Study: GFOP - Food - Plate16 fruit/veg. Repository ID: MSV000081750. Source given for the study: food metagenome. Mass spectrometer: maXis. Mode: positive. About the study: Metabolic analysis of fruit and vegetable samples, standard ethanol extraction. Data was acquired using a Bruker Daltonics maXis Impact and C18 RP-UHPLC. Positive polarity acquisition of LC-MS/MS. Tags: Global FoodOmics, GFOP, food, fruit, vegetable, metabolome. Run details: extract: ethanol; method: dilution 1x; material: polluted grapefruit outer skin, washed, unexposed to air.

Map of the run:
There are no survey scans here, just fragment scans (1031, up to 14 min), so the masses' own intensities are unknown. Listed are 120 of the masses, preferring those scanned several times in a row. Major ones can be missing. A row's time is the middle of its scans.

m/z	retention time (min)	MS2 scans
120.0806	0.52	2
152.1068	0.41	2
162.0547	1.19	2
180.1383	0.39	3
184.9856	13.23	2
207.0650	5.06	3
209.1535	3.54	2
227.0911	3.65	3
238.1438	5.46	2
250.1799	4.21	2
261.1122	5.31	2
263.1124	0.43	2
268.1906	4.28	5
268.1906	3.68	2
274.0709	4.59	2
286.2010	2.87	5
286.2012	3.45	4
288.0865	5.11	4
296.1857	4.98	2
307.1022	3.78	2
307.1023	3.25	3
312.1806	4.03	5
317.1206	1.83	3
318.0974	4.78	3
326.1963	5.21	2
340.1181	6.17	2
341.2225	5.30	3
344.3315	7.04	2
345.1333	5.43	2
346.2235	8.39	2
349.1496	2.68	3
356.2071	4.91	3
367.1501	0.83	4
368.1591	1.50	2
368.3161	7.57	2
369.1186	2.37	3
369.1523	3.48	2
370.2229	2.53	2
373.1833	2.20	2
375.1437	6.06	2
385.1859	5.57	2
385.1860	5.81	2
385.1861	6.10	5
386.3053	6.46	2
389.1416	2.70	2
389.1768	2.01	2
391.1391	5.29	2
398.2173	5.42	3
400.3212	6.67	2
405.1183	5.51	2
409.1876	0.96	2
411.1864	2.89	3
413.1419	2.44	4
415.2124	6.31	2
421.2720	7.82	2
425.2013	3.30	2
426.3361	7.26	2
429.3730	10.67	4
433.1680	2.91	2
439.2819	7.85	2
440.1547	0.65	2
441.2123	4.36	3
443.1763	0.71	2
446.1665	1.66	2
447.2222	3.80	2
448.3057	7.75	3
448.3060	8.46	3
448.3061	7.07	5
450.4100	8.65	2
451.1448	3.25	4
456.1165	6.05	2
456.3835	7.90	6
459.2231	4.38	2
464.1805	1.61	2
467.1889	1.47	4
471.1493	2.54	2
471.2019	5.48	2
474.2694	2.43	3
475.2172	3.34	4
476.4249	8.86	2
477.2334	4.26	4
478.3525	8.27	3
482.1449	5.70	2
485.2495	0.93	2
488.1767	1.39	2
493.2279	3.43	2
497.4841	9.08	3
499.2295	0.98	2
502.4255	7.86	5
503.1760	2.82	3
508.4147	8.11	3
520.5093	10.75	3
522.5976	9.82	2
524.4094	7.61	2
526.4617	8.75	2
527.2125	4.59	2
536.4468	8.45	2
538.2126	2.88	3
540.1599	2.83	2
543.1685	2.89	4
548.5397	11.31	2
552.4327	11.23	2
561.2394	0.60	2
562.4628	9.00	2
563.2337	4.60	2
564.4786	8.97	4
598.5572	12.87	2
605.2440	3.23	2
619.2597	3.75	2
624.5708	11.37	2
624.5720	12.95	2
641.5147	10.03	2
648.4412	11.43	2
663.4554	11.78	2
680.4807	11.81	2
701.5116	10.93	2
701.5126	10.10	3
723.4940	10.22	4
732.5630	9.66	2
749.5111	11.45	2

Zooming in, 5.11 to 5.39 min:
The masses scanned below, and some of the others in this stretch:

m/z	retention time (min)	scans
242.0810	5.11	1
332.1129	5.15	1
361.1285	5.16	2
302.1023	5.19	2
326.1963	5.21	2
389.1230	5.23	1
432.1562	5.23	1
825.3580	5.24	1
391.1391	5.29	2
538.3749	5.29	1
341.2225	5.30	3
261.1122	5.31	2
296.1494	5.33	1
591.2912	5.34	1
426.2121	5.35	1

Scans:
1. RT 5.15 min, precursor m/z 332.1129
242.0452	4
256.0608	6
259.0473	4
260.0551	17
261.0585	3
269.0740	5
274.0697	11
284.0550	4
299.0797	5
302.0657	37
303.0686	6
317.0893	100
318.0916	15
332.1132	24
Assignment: C17H18NO6+; most likely C17H17NO6 as [M+H]+. No structure assigned. Estimated probability 0.99. Class: Quinolines and derivatives.
Assigned peaks:
- 242.0452: C13H8NO4+ (loss of C4H10O2)
- 256.0608: C14H10NO4+ (loss of C3H8O2)
- 260.0551: C13H10NO5+ (loss of C4H8O)
- 302.0657: C15H12NO6+ (loss of C2H6)
- 317.0893: C16H15NO6+•
- 332.1132: precursor

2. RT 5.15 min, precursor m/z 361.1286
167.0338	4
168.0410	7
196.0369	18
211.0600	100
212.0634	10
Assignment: C19H21O7+; most likely C19H20O7 as [M+H]+. No structure assigned. Estimated probability 0.99. Class: Linear 1,3-diarylpropanoids.
Assigned peaks:
- 196.0369: C9H8O5+•
- 211.0600: C10H11O5+

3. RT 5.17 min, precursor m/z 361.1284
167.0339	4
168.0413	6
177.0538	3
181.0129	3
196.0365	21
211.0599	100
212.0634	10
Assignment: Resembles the [M+H]+ spectrum of 2',3-Dihydroxy-4,4',6'-Trimethoxychalcone (COc1cc(O)c(C(=O)C=Cc2ccc(OC)c(O)c2)c(OC)c1, m/z 331.1176); the precursor differs by +CH2O. So [M+H]+ of C19H20O7. The formula is firmer than the structure.
Assigned peaks:
- 177.0538: C10H9O3+
- 196.0365: C9H8O5+•
- 211.0599: C10H11O5+

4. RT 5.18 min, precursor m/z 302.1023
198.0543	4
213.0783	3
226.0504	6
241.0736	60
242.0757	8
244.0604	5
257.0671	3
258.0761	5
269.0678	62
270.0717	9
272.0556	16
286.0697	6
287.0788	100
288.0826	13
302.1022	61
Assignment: Level 3: related to the [M+H]+ ion of 2-hydroxy-1,3-dimethoxy-10-methylacridin-9-one, COc1cc2c(c(OC)c1O)c(=O)c1ccccc1n2C, with +O (+15.9949 Da). Ion C16H16NO5+, neutral C16H15NO5. Reads as an extra oxygen (hydroxylated or oxidized form). The scaffold is a hypothesis.
Assigned peaks:
- 198.0543: C12H8NO2+
- 226.0504: C13H8NO3+ (loss of C3H8O2)
- 241.0736: C14H11NO3+•
- 244.0604: C13H10NO4+ (loss of C3H6O)
- 258.0761: C14H12NO4+ (loss of C2H4O)
- 269.0678: C15H11NO4+•
- 272.0556: C14H10NO5+ (loss of C2H6)
- 286.0697: C15H12NO5+ (loss of CH4)
- 287.0788: C15H13NO5+•
- 302.1022: precursor

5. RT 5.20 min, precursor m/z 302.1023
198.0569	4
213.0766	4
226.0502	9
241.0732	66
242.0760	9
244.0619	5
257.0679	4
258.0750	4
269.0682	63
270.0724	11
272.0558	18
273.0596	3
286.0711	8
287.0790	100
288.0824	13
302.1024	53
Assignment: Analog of 2-hydroxy-1,3-dimethoxy-10-methylacridin-9-one (COc1cc2c(c(OC)c1O)c(=O)c1ccccc1n2C); mass difference +15.9949, +O. So [M+H]+ of C16H15NO5. Likely change: an extra oxygen (hydroxylated or oxidized form). The link is tentative.
Assigned peaks:
- 226.0502: C13H8NO3+ (loss of C3H8O2)
- 241.0732: C14H11NO3+•
- 258.0750: C14H12NO4+ (loss of C2H4O)
- 269.0682: C15H11NO4+•
- 272.0558: C14H10NO5+ (loss of C2H6)
- 286.0711: C15H12NO5+ (loss of CH4)
- 287.0790: C15H13NO5+•
- 302.1024: precursor

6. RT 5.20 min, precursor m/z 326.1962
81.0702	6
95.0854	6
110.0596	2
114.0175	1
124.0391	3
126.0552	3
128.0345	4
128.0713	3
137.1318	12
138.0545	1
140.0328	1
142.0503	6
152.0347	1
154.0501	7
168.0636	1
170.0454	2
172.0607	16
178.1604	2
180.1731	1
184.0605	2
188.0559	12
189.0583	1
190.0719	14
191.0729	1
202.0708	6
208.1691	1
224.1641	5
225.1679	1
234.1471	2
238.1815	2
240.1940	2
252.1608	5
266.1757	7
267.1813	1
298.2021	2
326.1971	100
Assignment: Ion formula probably C17H28NO5+. Estimated probability 0.64.
Assigned peaks:
- 81.0702: C6H9+
- 95.0854: C7H11+
- 110.0596: C6H8NO+
- 114.0175: C4H4NO3+
- 124.0391: C6H6NO2+
- 126.0552: C6H8NO2+
- 128.0345: C5H6NO3+
- 128.0713: C6H10NO2+
- 137.1318: C10H17+
- 138.0545: C7H8NO2+
- 142.0503: C6H8NO3+
- 152.0347: C7H6NO3+
- 154.0501: C7H8NO3+
- 170.0454: C7H8NO4+
- 172.0607: C7H10NO4+
- 184.0605: C8H10NO4+
- 188.0559: C7H10NO5+
- 202.0708: C8H12NO5+
- 208.1691: C13H22NO+
- 224.1641: C13H22NO2+
- 266.1757: C15H24NO3+ (loss of C2H4O2)
- 326.1971: precursor

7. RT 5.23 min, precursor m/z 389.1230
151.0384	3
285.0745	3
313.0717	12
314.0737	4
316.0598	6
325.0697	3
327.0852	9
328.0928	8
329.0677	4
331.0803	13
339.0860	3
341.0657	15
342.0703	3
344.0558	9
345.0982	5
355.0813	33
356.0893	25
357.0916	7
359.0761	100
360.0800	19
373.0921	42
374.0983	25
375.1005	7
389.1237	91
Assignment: Artemetin, COc1ccc(-c2oc3cc(OC)c(OC)c(O)c3c(=O)c2OC)cc1OC or a close isomer (C20H20O8, [M+H]+). Estimated probability 0.98.
Assigned peaks:
- 327.0852: C18H15O6+ (loss of C2H6O2)
- 331.0803: C17H15O7+ (loss of C3H6O)
- 341.0657: C18H13O7+
- 355.0813: C19H15O7+
- 356.0893: C19H16O7+•
- 359.0761: C18H15O8+ (loss of C2H6)
- 373.0921: C19H17O8+ (loss of CH4)
- 374.0983: C19H18O8+•
- 389.1237: precursor
Ranked candidates for C20H20O8 [M+H]+:
- Artemetin, COc1ccc(-c2oc3cc(OC)c(OC)c(O)c3c(=O)c2OC)cc1OC (0.12)
- something else (0.88)

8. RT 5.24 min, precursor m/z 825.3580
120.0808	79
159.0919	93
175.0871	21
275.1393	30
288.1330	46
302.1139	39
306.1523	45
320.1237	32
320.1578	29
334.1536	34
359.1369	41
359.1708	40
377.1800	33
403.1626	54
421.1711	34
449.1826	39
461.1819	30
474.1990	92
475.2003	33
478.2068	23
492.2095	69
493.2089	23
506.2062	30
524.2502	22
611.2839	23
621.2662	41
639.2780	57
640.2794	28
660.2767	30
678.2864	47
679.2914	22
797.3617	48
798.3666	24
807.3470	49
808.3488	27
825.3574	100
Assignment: Precursor loses H2O to 807.3470, CO to 797.3617. Low-mass fragments fit 159.0919 C10H11N2+, 120.0808 C8H10N+. Possible markers: 159.0919 (tryptophan immonium), 120.0808 (phenylalanine immonium). Formula: undetermined. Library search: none.

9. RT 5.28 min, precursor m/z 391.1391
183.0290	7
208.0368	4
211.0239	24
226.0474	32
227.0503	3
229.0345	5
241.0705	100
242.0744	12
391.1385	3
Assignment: C20H23O8+; most likely C20H22O8 as [M+H]+. No structure assigned. Estimated probability 0.98.
Assigned peaks:
- 183.0290: C8H7O5+
- 211.0239: C9H7O6+
- 226.0474: C10H10O6+•
- 229.0345: C9H9O7+
- 241.0705: C11H13O6+
- 391.1385: precursor
Ranked candidates for C20H22O8 [M+H]+:
- COc1ccc(C=CC(=O)c2c(O)c(OC)c(OC)c(OC)c2OC)cc1O (0.13)
- COc1cc(C2CC(=O)c3c(OC)c(OC)c(OC)c(OC)c3O2)ccc1O (in silico) (0.04)
- COc1ccc(C2CC(=O)c3c(OC)c(OC)c(OC)c(OC)c3O2)cc1O (in silico) (0.03)
- something else (0.80)

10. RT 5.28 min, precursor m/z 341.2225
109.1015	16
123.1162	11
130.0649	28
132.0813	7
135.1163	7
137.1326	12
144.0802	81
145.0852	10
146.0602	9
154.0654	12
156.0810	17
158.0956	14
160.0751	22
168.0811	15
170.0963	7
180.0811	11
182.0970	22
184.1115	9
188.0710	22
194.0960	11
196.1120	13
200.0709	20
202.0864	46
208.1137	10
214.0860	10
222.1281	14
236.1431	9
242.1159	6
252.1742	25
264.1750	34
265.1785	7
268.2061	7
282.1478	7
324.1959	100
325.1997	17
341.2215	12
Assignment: Ion formula probably C21H29N2O2+. Estimated probability 0.70.
Assigned peaks:
- 109.1015: C8H13+
- 123.1162: C9H15+
- 130.0649: C9H8N+
- 132.0813: C9H10N+
- 135.1163: C10H15+
- 137.1326: C10H17+
- 144.0802: C10H10N+
- 146.0602: C9H8NO+
- 154.0654: C11H8N+
- 156.0810: C11H10N+
- 158.0956: C11H12N+
- 160.0751: C10H10NO+
- 168.0811: C12H10N+
- 170.0963: C12H12N+
- 180.0811: C13H10N+
- 182.0970: C13H12N+
- 184.1115: C13H14N+
- 188.0710: C11H10NO2+
- 194.0960: C14H12N+
- 196.1120: C14H14N+
- 200.0709: C12H10NO2+
- 202.0864: C12H12NO2+
- 214.0860: C13H12NO2+
- 222.1281: C16H16N+
- 236.1431: C17H18N+
- 252.1742: C18H22N+ (loss of C3H7NO2)
- 264.1750: C19H22N+ (loss of C2H7NO2)
- 268.2061: C19H26N+ (loss of C2H3NO2)
- 282.1478: C18H20NO2+ (loss of C3H9N)
- 324.1959: C21H26NO2+ (loss of NH3)
- 341.2215: precursor
Ranked candidates for C21H28N2O2 [M+H]+:
- 3-geranyl-2,3-dihydro-2,N(alpha)-cyclo-tryptophan, CC(C)=CCCC(C)=CCC12CC(C(=O)O)NC1Nc1ccccc12 (0.34)
- CC(C)=CCCC(C)=CCc1cccc2[nH]cc(CC(N)C(=O)O)c12 (0.08)
- CC(C)=CCCC(C)=CCc1cccc2c(CC(N)C(=O)O)c[nH]c12 (0.04)
- CC(C)=CCCC(C)=CCc1[nH]c2ccccc2c1CC(N)C(=O)O (0.03)
- something else (0.51)

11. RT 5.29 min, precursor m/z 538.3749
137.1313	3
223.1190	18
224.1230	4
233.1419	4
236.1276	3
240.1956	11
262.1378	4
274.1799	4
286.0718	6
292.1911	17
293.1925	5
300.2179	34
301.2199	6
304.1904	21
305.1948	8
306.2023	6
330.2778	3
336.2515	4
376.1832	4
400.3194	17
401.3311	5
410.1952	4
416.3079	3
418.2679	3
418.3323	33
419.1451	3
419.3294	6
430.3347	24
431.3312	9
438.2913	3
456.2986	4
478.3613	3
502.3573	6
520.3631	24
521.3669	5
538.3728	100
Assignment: Precursor loses H2O to 520.3631. Formula: undetermined. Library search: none.

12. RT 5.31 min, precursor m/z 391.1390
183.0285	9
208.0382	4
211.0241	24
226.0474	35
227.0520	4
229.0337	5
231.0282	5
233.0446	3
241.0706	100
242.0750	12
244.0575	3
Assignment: C20H23O8+; most likely C20H22O8 as [M+H]+. No structure assigned. Estimated probability 0.97.
Assigned peaks:
- 183.0285: C8H7O5+
- 211.0241: C9H7O6+
- 226.0474: C10H10O6+•
- 229.0337: C9H9O7+
- 231.0282: C12H7O5+
- 241.0706: C11H13O6+
Ranked candidates for C20H22O8 [M+H]+:
- COc1ccc(C=CC(=O)c2c(O)c(OC)c(OC)c(OC)c2OC)cc1O (0.13)
- COc1cc(C2CC(=O)c3c(OC)c(OC)c(OC)c(OC)c3O2)ccc1O (in silico) (0.04)
- COc1ccc(C2CC(=O)c3c(OC)c(OC)c(OC)c(OC)c3O2)cc1O (in silico) (0.03)
- something else (0.80)

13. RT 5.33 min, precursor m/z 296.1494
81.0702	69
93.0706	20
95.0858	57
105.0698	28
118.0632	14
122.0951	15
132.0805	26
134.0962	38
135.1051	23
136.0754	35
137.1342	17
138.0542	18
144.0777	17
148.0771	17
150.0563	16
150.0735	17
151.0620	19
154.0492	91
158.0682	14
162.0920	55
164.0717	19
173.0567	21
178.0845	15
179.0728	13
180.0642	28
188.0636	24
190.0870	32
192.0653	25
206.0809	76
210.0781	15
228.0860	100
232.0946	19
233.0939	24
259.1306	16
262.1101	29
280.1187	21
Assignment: C15H22NO5+; most likely C15H21NO5 as [M+H]+. No structure assigned. Estimated probability 0.79.
Assigned peaks:
- 81.0702: C6H9+
- 93.0706: C7H9+
- 95.0858: C7H11+
- 105.0698: C8H9+
- 132.0805: C9H10N+
- 134.0962: C9H12N+
- 136.0754: C8H10NO+
- 138.0542: C7H8NO2+
- 151.0620: C8H9NO2+•
- 154.0492: C7H8NO3+
- 162.0920: C10H12NO+
- 179.0728: C13H9N+•
- 190.0870: C11H12NO2+
- 192.0653: C10H10NO3+
- 206.0809: C11H12NO3+ (loss of C4H10O2)
- 228.0860: C10H14NO5+ (loss of C5H8)
- 280.1187: C14H18NO5+ (loss of CH4)

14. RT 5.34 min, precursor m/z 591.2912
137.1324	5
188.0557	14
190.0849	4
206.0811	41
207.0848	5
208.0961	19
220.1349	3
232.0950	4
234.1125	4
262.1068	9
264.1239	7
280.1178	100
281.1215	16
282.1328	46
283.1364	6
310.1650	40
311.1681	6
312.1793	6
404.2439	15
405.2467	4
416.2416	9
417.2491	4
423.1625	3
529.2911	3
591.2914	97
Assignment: Ion formula probably C30H43N2O10+. Estimated probability 0.55.
Assigned peaks:
- 137.1324: C10H17+
- 188.0557: C7H10NO5+
- 206.0811: C11H12NO3+
- 208.0961: C11H14NO3+
- 262.1068: C14H16NO4+
- 280.1178: C14H18NO5+
- 282.1328: C14H20NO5+
- 310.1650: C16H24NO5+
- 312.1793: C16H26NO5+
- 404.2439: C23H34NO5+
- 416.2416: C24H34NO5+
- 591.2914: precursor

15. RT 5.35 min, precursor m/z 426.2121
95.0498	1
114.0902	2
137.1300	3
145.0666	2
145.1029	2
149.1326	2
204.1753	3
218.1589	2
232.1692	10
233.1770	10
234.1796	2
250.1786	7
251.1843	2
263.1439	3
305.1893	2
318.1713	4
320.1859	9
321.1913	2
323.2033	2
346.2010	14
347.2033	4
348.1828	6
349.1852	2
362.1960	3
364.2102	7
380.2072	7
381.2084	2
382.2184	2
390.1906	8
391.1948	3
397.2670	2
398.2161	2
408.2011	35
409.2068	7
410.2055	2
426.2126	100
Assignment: Ion formula probably C21H32NO8+. Estimated probability 0.67.
Assigned peaks:
- 95.0498: C6H7O+
- 149.1326: C11H17+
- 204.1753: C14H22N+
- 232.1692: C15H22NO+
- 233.1770: C15H23NO+•
- 320.1859: C18H26NO4+
- 346.2010: C20H28NO4+ (loss of CH4O4)
- 362.1960: C20H28NO5+ (loss of CH2O2 + H2O)
- 364.2102: C20H30NO5+ (loss of CH2O3)
- 380.2072: C20H30NO6+ (loss of CH2O2)
- 390.1906: C21H28NO6+ (loss of 2 H2O)
- 398.2161: C20H32NO7+ (loss of CO)
- 408.2011: C21H30NO7+ (loss of H2O)
- 426.2126: precursor
Ranked candidates for C21H31NO8 [M+H]+:
- O-Desmethyltramadol glucuronide, CN(C)CC1CCCCC1(O)c1cccc(OC2OC(C(=O)O)C(O)C(O)C2O)c1 (0.45)
- CNCC(c1ccc(OC2OC(C(=O)O)C(O)C(O)C2O)cc1)C1(O)CCCCC1 (0.07)
- something else (0.48)

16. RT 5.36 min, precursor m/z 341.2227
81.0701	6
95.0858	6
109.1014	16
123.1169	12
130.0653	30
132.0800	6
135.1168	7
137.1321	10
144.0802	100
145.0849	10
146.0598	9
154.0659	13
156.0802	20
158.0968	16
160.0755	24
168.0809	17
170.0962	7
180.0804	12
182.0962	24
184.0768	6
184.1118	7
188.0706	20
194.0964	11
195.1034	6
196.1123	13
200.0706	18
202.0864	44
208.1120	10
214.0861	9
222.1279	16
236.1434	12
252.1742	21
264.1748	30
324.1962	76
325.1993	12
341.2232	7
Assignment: Ion formula probably C21H29N2O2+. Estimated probability 0.70.
Assigned peaks:
- 81.0701: C6H9+
- 95.0858: C7H11+
- 109.1014: C8H13+
- 123.1169: C9H15+
- 130.0653: C9H8N+
- 132.0800: C9H10N+
- 135.1168: C10H15+
- 137.1321: C10H17+
- 144.0802: C10H10N+
- 146.0598: C9H8NO+
- 154.0659: C11H8N+
- 156.0802: C11H10N+
- 158.0968: C11H12N+
- 160.0755: C10H10NO+
- 168.0809: C12H10N+
- 170.0962: C12H12N+
- 180.0804: C13H10N+
- 182.0962: C13H12N+
- 184.1118: C13H14N+
- 188.0706: C11H10NO2+
- 194.0964: C14H12N+
- 196.1123: C14H14N+
- 200.0706: C12H10NO2+
- 202.0864: C12H12NO2+
- 208.1120: C15H14N+
- 214.0861: C13H12NO2+
- 222.1279: C16H16N+
- 236.1434: C17H18N+
- 252.1742: C18H22N+ (loss of C3H7NO2)
- 264.1748: C19H22N+ (loss of C2H7NO2)
- 324.1962: C21H26NO2+ (loss of NH3)
- 341.2232: precursor
Ranked candidates for C21H28N2O2 [M+H]+:
- 3-geranyl-2,3-dihydro-2,N(alpha)-cyclo-tryptophan, CC(C)=CCCC(C)=CCC12CC(C(=O)O)NC1Nc1ccccc12 (0.34)
- CC(C)=CCCC(C)=CCc1cccc2[nH]cc(CC(N)C(=O)O)c12 (0.08)
- CC(C)=CCCC(C)=CCc1cccc2c(CC(N)C(=O)O)c[nH]c12 (0.04)
- CC(C)=CCCC(C)=CCc1[nH]c2ccccc2c1CC(N)C(=O)O (0.03)
- something else (0.51)

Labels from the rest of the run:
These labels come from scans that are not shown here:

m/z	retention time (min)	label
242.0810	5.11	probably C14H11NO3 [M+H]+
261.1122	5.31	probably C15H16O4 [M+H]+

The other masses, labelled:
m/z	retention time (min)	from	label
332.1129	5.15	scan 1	probably C17H17NO6 [M+H]+
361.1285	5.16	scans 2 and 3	probably C19H20O7 [M+H]+
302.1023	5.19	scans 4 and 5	probably C16H15NO5 [M+H]+
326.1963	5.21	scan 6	tentatively C17H28NO5+
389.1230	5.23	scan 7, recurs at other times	Artemetin or an isomer, C20H20O8 [M+H]+ (perhaps background, or a peak's tail)
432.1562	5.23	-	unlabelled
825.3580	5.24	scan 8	unlabelled
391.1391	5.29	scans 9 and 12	probably C20H22O8 [M+H]+
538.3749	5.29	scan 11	unlabelled
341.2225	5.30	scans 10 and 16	tentatively C21H29N2O2+
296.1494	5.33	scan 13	probably C15H21NO5 [M+H]+
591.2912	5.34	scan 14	tentatively C30H43N2O10+
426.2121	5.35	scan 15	tentatively C21H32NO8+